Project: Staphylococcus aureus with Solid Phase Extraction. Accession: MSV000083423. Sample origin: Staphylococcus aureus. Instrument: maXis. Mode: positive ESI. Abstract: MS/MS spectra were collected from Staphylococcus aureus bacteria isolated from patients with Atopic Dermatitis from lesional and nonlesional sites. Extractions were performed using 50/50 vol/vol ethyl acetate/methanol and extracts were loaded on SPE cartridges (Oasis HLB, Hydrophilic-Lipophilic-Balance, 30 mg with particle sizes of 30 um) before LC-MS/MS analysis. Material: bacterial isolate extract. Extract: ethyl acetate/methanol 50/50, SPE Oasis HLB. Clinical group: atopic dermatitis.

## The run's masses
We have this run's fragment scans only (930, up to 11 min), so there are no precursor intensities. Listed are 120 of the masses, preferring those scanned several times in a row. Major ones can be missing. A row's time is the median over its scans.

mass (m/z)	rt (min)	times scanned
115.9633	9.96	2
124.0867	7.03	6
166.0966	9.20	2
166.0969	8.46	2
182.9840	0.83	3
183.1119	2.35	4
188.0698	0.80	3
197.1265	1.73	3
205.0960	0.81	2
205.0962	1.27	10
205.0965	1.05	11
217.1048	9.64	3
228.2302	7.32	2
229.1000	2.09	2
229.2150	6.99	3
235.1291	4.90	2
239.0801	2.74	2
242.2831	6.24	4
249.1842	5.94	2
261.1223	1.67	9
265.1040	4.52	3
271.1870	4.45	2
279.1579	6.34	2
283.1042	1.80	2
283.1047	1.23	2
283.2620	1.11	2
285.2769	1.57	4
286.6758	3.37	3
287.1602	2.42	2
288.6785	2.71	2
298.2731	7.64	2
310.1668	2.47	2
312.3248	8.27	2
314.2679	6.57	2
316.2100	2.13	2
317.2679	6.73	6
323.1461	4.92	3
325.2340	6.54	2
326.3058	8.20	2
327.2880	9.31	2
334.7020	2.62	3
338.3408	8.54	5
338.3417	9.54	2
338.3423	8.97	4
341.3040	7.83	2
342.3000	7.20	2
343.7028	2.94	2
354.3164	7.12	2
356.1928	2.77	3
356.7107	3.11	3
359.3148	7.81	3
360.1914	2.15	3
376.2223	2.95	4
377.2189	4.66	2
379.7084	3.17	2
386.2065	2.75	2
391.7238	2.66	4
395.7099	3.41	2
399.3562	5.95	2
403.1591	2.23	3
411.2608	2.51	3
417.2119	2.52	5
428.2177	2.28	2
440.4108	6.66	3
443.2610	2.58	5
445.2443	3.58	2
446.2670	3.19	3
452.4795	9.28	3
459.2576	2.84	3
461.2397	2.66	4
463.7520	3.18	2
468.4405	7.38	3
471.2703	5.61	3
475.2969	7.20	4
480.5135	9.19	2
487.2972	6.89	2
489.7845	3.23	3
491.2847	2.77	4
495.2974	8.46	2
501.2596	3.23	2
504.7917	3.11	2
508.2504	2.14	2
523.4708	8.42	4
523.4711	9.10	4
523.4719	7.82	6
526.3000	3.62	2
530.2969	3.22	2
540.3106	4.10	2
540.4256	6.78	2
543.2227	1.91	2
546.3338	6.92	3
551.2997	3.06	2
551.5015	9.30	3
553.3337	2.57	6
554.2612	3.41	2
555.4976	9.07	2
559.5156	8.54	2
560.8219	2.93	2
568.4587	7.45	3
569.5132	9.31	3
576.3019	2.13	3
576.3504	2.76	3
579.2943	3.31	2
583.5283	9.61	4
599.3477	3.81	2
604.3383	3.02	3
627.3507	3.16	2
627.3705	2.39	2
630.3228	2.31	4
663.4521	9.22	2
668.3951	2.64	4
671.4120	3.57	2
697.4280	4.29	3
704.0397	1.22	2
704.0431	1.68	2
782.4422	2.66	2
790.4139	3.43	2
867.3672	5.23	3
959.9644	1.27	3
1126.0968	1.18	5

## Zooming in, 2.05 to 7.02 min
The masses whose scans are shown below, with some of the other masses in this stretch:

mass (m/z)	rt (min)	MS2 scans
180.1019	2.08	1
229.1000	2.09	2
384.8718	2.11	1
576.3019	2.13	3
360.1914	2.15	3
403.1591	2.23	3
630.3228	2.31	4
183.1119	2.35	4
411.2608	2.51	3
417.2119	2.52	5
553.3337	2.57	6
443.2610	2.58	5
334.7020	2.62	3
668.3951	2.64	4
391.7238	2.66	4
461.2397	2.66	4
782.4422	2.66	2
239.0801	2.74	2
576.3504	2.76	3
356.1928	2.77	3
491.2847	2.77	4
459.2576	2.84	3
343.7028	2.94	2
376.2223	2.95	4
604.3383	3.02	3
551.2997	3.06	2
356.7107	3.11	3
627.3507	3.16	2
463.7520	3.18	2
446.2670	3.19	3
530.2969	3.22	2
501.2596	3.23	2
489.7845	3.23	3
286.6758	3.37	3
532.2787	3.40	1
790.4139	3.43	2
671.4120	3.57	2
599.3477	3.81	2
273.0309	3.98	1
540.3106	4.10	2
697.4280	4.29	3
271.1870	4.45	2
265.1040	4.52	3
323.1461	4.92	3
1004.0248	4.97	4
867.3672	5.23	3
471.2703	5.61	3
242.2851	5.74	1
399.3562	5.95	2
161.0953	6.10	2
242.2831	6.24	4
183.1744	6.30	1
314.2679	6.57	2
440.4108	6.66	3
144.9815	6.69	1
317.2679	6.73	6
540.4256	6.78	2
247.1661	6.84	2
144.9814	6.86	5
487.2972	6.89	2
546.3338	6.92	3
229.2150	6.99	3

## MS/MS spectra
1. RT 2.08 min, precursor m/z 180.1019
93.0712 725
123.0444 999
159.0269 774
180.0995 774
Ion formula probably C10H14NO2+. Estimated probability 0.89.
Annotated peaks:
  180.0995: precursor
  123.0444: C7H7O2+ (loss of C3H7N)
  93.0712: C7H9+ (loss of C3H5NO2)

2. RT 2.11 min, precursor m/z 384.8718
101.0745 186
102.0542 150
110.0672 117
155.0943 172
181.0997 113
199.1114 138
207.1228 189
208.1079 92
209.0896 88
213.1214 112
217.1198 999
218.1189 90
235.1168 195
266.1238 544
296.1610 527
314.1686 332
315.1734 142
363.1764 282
Low-mass fragments fit 102.0542 C4H8NO2+. Formula: undetermined. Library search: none.

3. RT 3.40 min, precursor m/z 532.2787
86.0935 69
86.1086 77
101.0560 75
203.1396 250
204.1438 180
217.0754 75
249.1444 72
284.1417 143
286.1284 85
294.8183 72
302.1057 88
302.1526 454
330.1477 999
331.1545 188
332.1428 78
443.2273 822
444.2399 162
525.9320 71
Tentative formulas, best first: C31H38N3O5+, score 0.20. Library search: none.

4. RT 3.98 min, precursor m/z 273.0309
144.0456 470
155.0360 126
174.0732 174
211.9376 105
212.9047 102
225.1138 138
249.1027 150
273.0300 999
Composition C13H9N2O3S+; not identified further. A better scan would help confirm this.

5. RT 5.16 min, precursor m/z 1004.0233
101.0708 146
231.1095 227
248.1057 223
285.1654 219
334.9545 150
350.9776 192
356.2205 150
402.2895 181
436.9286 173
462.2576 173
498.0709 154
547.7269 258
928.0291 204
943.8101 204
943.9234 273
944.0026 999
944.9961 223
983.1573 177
Neutral losses: C2H4O2 to 944.0026. Low-mass fragments fit 101.0708 C4H9N2O+. Formula: undetermined. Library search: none.

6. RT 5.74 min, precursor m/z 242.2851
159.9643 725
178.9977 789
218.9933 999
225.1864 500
Ion formula probably C16H36N+. Some main peaks are unassigned, so the spectrum may be mixed.

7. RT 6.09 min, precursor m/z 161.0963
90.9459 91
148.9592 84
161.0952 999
Ion formula probably C11H13O+. Possibly formed in the source.

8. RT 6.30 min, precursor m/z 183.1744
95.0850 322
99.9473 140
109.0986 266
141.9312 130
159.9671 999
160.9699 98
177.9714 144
Ion formula probably C12H23O+. Some main peaks are unassigned, so the spectrum may be mixed.

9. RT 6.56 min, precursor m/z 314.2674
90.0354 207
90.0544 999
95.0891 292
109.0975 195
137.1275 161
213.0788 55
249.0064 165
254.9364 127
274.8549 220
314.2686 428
[M+H]+ of C18H35NO3; a weak lead is 2-(pentadecanoylamino)propanoic acid, CCCCCCCCCCCCCCC(=O)NC(C)C(=O)O or something close to it.

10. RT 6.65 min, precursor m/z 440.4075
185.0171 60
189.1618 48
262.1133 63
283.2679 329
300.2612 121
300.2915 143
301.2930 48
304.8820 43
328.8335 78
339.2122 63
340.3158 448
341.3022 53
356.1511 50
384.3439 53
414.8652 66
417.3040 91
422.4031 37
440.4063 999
Composition C27H54NO3+; not identified further. A better scan would help confirm this.

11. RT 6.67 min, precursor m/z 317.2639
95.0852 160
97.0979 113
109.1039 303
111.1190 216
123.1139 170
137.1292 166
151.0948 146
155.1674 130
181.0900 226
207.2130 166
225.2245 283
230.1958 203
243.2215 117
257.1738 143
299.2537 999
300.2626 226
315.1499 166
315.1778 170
Composition C18H37O4+; not identified further. A better scan would help confirm this. Some main peaks are unassigned, so the spectrum may be mixed.

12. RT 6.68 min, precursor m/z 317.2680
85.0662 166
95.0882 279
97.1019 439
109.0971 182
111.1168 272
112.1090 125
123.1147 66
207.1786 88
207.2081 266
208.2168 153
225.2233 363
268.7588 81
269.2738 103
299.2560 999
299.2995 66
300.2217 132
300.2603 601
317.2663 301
Tentatively the lipid MG 15:0 (C18H36O4, [M+H]+). A better scan would help confirm this. Estimated probability 0.69.
Annotated peaks:
  317.2663: precursor
  299.2560: C18H35O3+ (loss of H2O)
  207.2081: C15H27+
  123.1147: C9H15+
  111.1168: C8H15+
  97.1019: C7H13+
  85.0662: C5H9O+

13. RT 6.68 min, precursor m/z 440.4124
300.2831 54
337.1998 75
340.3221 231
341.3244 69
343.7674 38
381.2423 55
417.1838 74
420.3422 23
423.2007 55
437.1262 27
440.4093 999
Composition C27H54NO3+; not identified further. A better scan would help confirm this.

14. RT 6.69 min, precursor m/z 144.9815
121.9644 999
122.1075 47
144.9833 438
Ion formula probably C5H2N2NaS+. A better scan would help confirm this. Some main peaks are unassigned, so the spectrum may be mixed.

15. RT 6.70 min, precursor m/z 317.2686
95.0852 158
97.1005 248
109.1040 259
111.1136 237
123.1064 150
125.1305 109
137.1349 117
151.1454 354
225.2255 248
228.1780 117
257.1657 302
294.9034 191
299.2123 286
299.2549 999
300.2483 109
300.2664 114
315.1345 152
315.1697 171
Tentatively the lipid MG 15:0 (C18H36O4, [M+H]+). Some main peaks are unassigned, so the spectrum may be mixed.

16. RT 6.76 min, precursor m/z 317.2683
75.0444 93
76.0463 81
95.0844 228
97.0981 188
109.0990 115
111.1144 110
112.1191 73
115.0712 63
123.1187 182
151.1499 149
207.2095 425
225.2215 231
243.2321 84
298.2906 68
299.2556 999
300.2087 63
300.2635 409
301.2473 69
Likely the lipid MG 15:0 (C18H36O4, [M+H]+). Estimated probability 0.77.
Annotated peaks:
  299.2556: C18H35O3+ (loss of H2O)
  243.2321: C15H31O2+ (loss of C3H6O2)
  225.2215: C15H29O+ (loss of C3H8O3)
  207.2095: C15H27+
  109.0990: C8H13+
  95.0844: C7H11+
  75.0444: C3H7O2+

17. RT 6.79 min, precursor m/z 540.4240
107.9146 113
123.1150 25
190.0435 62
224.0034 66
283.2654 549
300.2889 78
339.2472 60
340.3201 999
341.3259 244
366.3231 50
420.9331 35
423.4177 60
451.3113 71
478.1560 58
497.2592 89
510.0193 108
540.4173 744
Ion formula probably C31H58NO6+. A better scan would help confirm this.

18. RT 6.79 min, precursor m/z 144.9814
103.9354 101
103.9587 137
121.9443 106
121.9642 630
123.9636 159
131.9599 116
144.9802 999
Reads as inorganic or metal-containing ion. Estimated probability 0.80.

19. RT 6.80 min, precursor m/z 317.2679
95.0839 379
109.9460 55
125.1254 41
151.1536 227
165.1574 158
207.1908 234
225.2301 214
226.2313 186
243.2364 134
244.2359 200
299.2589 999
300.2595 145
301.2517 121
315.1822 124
Tentatively the lipid MG 15:0 (C18H36O4, [M+H]+).

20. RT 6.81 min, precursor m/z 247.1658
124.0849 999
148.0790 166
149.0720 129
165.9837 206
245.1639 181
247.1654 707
Ion formula probably C12H19N6+. A better scan would help confirm this. Estimated probability 0.86.
Annotated peaks:
  247.1654: precursor
  124.0849: C6H10N3+

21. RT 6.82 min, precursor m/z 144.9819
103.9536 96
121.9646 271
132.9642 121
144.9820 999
Reads as inorganic or metal-containing ion. Estimated probability 0.80.

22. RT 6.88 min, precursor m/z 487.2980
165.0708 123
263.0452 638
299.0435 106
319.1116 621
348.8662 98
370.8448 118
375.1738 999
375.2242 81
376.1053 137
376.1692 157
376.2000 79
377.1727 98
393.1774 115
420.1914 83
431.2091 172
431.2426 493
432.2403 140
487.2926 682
[M+H]+ of C29H43O4P; best candidate, uncertain: CC(C)(C)c1cc2c(c(C(C)(C)C)c1)OP(=O)(O)Oc1c(cc(C(C)(C)C)cc1C(C)(C)C)C2. Estimated probability 0.51. Class: Organic phosphoric acids and derivatives. A better scan would help confirm this.
Annotated peaks:
  487.2926: precursor
  375.1738: C21H28O4P+
  319.1116: C17H20O4P+
  165.0708: C13H9+
Structure candidates for C29H43O4P [M+H]+, most likely first:
  CC(C)(C)c1cc2c(c(C(C)(C)C)c1)OP(=O)(O)Oc1c(cc(C(C)(C)C)cc1C(C)(C)C)C2 51%
  COP1(=O)Oc2c(cc(C(C)(C)C)cc2C(C)(C)C)-c2cc(C(C)(C)C)cc(C(C)(C)C)c2O1 3%
  CC(C)(C)c1cc(C(C)(C)C)c2cc1Cc1cc(c(C(C)(C)C)cc1C(C)(C)C)OP(=O)(O)O2 3%
  other 43%

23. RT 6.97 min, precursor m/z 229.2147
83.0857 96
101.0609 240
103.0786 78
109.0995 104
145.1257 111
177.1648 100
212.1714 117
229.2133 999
Likely formula C14H28O2 ([M+H]+, ion C14H29O2+). Estimated probability 0.85.
Annotated peaks:
  229.2133: precursor
  177.1648: C13H21+
  109.0995: C8H13+
  101.0609: C5H9O2+
  83.0857: C6H11+
Structure candidates for C14H28O2 [M+H]+, most likely first:
  Dodecyl acetate, CCCCCCCCCCCCOC(C)=O 44%
  Hexyl octanoate, CCCCCCCC(=O)OCCCCCC 8%
  Undecanal propyleneglycol acetal, CCCCCCCCCCC1OCC(C)O1 5%
  other 43%

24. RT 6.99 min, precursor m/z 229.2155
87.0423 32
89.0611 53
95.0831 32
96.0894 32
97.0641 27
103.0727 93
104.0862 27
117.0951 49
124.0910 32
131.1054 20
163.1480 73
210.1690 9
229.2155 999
Likely formula C14H28O2 ([M+H]+, ion C14H29O2+).

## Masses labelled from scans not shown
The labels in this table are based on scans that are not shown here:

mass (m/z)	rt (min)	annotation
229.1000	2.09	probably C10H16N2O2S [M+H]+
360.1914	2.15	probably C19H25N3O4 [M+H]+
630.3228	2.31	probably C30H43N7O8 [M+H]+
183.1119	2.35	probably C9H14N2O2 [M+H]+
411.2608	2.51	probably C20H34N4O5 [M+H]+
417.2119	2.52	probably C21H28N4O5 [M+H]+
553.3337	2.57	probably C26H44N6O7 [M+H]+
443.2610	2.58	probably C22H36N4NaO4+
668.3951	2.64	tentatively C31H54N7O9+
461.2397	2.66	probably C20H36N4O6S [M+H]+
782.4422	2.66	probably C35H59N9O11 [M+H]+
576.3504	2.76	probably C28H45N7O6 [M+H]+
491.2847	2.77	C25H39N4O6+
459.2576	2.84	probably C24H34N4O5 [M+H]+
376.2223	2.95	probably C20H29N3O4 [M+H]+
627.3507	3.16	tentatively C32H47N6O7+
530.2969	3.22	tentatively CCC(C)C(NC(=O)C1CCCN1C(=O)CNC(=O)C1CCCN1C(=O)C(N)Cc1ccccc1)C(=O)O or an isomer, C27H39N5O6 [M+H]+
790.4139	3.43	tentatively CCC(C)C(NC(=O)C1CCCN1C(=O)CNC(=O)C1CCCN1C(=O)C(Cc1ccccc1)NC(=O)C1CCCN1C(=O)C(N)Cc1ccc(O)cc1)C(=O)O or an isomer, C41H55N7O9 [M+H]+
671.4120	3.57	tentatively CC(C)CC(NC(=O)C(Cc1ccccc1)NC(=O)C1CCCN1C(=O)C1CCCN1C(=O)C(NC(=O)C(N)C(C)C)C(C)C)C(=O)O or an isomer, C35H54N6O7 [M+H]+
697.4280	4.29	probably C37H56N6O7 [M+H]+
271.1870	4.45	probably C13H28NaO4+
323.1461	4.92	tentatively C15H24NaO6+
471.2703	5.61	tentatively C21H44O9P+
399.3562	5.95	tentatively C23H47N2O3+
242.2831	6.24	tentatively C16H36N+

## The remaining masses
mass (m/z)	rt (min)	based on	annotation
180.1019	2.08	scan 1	tentatively C10H14NO2+
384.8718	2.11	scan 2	unlabelled
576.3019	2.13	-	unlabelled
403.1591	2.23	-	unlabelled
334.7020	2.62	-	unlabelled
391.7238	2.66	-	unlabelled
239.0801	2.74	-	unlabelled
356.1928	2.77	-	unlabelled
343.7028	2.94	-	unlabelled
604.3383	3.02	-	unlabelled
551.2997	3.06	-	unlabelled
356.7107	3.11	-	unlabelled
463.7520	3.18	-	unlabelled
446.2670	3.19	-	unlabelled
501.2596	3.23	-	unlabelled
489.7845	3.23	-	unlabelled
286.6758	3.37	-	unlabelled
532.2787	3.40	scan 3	unlabelled
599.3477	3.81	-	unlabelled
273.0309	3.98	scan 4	probably C13H9N2O3S+
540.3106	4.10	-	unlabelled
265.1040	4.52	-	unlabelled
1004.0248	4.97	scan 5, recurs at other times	unlabelled (perhaps background, or a peak's tail)
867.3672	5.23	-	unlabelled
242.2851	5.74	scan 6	tentatively C16H36N+ (the spectrum may be mixed)
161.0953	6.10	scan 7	tentatively C11H13O+
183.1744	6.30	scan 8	tentatively C12H23O+ (the spectrum may be mixed)
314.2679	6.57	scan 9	tentatively 2-(pentadecanoylamino)propanoic acid or an isomer, C18H35NO3 [M+H]+
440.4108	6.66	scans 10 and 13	probably C27H54NO3+
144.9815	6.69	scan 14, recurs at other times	tentatively C5H2N2NaS+ (the spectrum may be mixed) (perhaps background, or a peak's tail)
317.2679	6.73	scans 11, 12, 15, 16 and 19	likely MG 15:0, C18H36O4 [M+H]+
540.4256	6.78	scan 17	tentatively C31H58NO6+
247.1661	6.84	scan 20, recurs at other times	tentatively C12H19N6+ (perhaps background, or a peak's tail)
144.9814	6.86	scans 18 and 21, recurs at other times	probably an inorganic or metal-containing ion (perhaps background, or a peak's tail)
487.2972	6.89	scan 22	tentatively CC(C)(C)c1cc2c(c(C(C)(C)C)c1)OP(=O)(O)Oc1c(cc(C(C)(C)C)cc1C(C)(C)C)C2, C29H43O4P [M+H]+, usually a lab contaminant
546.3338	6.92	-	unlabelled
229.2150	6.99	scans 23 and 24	probably C14H28O2 [M+H]+